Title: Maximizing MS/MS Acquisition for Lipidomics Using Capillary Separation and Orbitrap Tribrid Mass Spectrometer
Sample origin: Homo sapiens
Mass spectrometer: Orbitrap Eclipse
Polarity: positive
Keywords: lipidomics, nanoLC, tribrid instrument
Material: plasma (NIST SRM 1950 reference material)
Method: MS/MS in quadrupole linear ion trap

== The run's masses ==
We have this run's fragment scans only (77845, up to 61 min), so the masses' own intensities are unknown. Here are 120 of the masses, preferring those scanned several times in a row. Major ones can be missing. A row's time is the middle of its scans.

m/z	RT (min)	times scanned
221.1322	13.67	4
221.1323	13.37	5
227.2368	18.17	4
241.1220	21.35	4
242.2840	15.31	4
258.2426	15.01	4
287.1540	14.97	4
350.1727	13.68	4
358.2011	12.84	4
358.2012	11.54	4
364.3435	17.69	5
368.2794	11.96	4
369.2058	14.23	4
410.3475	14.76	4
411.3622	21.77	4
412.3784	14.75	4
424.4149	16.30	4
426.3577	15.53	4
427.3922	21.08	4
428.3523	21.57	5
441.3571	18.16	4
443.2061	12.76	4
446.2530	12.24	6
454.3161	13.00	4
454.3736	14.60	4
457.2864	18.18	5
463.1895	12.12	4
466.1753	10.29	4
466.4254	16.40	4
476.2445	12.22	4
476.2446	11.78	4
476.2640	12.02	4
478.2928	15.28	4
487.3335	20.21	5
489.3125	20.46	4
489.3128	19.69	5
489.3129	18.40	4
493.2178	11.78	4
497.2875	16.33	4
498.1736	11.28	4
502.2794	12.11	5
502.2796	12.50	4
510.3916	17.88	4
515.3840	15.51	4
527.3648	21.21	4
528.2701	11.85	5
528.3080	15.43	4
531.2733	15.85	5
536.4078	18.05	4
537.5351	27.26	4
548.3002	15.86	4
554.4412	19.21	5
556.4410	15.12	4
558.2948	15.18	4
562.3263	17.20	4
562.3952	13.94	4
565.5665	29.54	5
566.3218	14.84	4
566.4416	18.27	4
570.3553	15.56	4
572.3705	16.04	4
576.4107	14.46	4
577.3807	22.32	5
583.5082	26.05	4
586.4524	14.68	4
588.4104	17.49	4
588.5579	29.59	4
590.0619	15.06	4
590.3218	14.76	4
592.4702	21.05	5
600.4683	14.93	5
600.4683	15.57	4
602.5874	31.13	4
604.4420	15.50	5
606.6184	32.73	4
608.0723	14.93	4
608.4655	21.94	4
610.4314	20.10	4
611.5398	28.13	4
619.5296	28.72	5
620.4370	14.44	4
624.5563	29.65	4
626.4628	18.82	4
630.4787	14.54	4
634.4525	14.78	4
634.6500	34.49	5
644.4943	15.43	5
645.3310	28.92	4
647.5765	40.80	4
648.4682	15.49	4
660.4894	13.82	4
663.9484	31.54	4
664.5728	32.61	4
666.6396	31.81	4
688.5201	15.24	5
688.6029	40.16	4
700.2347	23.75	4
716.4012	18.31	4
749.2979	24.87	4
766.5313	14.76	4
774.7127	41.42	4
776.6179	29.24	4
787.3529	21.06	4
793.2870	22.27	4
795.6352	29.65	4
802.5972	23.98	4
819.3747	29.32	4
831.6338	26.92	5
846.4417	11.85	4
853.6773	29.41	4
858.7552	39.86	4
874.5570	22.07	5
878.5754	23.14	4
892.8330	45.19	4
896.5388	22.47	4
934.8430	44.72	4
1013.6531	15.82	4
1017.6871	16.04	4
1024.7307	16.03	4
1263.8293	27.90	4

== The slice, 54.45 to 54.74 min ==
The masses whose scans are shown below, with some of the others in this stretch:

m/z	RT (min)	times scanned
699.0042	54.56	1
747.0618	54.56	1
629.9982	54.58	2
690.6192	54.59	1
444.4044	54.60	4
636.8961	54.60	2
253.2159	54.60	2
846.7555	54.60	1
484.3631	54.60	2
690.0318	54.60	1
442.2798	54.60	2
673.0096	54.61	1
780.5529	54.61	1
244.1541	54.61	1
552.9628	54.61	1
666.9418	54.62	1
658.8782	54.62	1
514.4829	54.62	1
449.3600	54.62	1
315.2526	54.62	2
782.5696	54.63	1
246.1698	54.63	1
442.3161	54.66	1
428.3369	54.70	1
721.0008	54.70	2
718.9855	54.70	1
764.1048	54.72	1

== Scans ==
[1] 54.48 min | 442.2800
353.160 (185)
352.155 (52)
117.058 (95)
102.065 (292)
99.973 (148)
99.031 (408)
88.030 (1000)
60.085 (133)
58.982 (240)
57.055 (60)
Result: Best ion formula, uncertain: C23H40NO7+.
Peaks:
- 88.030: C7H4+•

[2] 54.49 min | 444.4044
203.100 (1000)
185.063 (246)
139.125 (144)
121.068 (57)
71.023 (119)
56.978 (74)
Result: Ion formula C26H54NO4+; adduct and structure open. This scan alone may not settle the call. Much of the strong signal is not assigned to this ion.

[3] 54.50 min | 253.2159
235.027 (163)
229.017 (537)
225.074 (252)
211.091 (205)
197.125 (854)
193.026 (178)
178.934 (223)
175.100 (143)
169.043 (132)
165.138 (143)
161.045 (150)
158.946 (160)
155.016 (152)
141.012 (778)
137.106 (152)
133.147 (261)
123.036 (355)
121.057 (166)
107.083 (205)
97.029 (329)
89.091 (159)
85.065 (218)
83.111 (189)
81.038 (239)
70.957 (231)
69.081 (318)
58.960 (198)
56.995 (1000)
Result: Best ion formula, uncertain: C16H29O2+. This scan alone may not settle the call. Much of the strong signal is not assigned to this ion.

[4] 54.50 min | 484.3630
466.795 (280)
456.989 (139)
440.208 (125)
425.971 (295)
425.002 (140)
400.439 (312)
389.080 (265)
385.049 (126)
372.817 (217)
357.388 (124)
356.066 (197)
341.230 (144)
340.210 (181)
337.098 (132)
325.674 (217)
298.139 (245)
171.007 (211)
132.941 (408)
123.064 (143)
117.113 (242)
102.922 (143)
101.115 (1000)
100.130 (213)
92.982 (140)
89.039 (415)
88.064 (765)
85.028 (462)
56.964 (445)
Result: Best ion formula, uncertain: C27H50NO6+. Much of the strong signal is not assigned to this ion.

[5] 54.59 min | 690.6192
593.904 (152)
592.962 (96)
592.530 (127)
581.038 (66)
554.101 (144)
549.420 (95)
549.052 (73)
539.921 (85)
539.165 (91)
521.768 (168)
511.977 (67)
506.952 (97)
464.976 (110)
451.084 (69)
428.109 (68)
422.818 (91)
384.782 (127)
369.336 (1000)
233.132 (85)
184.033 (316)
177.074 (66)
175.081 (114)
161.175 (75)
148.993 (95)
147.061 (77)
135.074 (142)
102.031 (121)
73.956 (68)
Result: Best ion formula, uncertain: C47H80NO2+. This scan alone may not settle the call. Much of the strong signal is not assigned to this ion.

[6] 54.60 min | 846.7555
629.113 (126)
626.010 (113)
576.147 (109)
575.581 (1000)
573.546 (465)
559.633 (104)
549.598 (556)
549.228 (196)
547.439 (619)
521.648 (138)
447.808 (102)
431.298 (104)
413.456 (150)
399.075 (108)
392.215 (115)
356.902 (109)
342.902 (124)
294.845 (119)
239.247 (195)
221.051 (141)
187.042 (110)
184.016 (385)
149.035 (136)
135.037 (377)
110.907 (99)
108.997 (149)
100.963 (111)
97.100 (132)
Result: Best ion formula, uncertain: C53H100NO6+.

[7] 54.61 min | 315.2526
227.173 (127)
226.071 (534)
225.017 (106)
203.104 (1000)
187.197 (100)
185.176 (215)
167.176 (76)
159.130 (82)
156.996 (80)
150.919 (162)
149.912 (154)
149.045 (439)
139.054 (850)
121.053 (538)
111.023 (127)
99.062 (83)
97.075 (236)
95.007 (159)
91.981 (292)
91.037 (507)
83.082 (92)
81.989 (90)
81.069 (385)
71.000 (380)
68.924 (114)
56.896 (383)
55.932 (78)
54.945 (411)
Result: Best ion formula, uncertain: C18H35O4+. This scan alone may not settle the call. Much of the strong signal is not assigned to this ion.

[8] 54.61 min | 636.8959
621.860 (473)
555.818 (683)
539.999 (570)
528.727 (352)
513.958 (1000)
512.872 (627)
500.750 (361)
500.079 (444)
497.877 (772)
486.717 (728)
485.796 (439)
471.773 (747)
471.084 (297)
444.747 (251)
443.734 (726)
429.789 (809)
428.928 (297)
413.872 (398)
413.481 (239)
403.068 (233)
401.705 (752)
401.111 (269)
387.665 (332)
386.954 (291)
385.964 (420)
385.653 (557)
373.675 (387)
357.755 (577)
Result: Likely inorganic or metal-containing ion.

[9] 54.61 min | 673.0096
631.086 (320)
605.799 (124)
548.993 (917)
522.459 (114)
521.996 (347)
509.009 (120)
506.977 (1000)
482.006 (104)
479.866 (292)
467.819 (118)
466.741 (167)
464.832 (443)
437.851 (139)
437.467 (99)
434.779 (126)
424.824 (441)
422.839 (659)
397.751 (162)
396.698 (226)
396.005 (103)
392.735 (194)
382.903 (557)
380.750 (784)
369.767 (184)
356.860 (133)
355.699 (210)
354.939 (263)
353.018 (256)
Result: Likely inorganic or metal-containing ion.

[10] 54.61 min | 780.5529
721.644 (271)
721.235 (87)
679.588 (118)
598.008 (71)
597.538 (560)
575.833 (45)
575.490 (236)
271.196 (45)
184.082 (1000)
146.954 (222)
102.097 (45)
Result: Best ion formula, uncertain: C44H79NO8P+.

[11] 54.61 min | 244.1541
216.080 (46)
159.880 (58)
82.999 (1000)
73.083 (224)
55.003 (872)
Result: Ion formula C12H22NO4+; adduct and structure open. This scan alone may not settle the call.

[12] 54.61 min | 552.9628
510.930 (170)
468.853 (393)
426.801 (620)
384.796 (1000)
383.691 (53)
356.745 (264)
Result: Likely inorganic or metal-containing ion.

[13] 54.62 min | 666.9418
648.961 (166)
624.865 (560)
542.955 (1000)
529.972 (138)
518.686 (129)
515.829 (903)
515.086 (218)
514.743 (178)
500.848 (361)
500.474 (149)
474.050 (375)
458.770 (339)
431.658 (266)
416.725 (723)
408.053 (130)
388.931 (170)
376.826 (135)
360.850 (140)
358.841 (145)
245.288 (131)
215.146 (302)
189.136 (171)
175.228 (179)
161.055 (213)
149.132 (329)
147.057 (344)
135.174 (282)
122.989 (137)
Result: No confident formula. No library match.

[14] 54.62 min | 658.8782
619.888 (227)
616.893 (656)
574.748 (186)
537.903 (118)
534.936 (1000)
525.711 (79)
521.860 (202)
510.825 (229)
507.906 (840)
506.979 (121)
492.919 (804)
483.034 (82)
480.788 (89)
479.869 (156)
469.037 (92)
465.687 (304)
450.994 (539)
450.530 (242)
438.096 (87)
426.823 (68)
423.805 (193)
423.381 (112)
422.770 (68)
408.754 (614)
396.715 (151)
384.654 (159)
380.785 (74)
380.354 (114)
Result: Likely inorganic or metal-containing ion.

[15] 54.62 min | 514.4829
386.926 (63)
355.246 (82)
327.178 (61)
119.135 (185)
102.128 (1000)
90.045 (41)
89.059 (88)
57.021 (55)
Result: Best ion formula, uncertain: C31H64NO4+.
Peaks:
- 102.128: C6H16N+

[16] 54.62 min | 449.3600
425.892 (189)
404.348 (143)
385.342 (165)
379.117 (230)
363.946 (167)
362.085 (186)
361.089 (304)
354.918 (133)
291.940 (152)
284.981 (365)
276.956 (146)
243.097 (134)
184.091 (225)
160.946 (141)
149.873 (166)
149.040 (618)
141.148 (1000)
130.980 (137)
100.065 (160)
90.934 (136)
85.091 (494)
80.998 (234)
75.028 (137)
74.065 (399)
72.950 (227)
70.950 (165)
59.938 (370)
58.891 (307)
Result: Best ion formula, uncertain: C26H50NaO4+. This ion alone may not settle the call. Much of the strong signal is not assigned to this ion.

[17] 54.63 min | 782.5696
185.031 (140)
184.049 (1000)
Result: A weak lead: PC 36:4, C44H80NO8P, [M+H]+.
Peaks:
- 185.031: C7H7NO5+•

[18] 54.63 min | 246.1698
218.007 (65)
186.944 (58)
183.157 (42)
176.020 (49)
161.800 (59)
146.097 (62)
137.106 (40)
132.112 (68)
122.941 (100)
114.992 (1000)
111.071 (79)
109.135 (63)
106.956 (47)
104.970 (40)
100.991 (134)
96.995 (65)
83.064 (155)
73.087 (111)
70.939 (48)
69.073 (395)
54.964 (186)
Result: Best ion formula, uncertain: C12H24NO4+. Much of the strong signal is not assigned to this ion.

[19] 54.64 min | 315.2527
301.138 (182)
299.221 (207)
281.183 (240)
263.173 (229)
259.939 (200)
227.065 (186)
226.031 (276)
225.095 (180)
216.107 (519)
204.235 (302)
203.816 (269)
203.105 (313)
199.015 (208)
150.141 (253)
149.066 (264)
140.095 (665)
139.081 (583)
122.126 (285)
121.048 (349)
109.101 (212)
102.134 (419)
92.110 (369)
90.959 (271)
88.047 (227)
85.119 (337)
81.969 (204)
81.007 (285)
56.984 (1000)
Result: Best ion formula, uncertain: C18H35O4+. This scan alone may not settle the call. Much of the strong signal is not assigned to this ion.

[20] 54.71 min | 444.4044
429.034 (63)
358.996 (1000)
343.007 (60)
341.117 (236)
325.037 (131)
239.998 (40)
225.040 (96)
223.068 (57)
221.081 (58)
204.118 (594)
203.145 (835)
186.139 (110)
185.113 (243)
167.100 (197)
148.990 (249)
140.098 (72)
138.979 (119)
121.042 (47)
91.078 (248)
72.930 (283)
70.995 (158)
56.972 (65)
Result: Best ion formula, uncertain: C26H54NO4+. Much of the strong signal is not assigned to this ion.

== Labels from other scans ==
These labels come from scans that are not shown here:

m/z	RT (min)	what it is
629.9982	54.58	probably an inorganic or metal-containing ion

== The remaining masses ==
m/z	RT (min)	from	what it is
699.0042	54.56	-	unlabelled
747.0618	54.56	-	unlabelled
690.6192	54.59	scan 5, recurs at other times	tentatively C47H80NO2+ (the spectrum may be mixed) (perhaps background, or a peak's tail)
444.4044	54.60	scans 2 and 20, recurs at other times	probably C26H54NO4+ (the spectrum may be mixed) (perhaps background, or a peak's tail)
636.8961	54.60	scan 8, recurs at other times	probably an inorganic or metal-containing ion (perhaps background, or a peak's tail)
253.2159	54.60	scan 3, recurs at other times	tentatively C16H29O2+ (the spectrum may be mixed) (perhaps background, or a peak's tail)
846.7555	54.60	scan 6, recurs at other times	tentatively C53H100NO6+ (perhaps background, or a peak's tail)
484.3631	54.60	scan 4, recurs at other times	tentatively C27H50NO6+ (the spectrum may be mixed) (perhaps background, or a peak's tail)
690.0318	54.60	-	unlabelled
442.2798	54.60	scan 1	tentatively C23H40NO7+
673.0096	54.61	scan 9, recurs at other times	probably an inorganic or metal-containing ion (perhaps background, or a peak's tail)
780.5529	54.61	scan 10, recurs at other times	tentatively C44H79NO8P+ (perhaps background, or a peak's tail)
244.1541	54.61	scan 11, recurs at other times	probably C12H22NO4+ (perhaps background, or a peak's tail)
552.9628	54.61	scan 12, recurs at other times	probably an inorganic or metal-containing ion (perhaps background, or a peak's tail)
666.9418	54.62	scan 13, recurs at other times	unlabelled (perhaps background, or a peak's tail)
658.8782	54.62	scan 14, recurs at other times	probably an inorganic or metal-containing ion (perhaps background, or a peak's tail)
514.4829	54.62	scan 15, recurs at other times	tentatively C31H64NO4+ (perhaps background, or a peak's tail)
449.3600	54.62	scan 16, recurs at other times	tentatively C26H50NaO4+ (the spectrum may be mixed) (perhaps background, or a peak's tail)
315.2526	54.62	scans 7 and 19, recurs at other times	tentatively C18H35O4+ (the spectrum may be mixed) (perhaps background, or a peak's tail)
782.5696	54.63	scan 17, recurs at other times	tentatively PC 36:4, C44H80NO8P [M+H]+ (perhaps background, or a peak's tail)
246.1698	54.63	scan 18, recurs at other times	tentatively C12H24NO4+ (the spectrum may be mixed) (perhaps background, or a peak's tail)
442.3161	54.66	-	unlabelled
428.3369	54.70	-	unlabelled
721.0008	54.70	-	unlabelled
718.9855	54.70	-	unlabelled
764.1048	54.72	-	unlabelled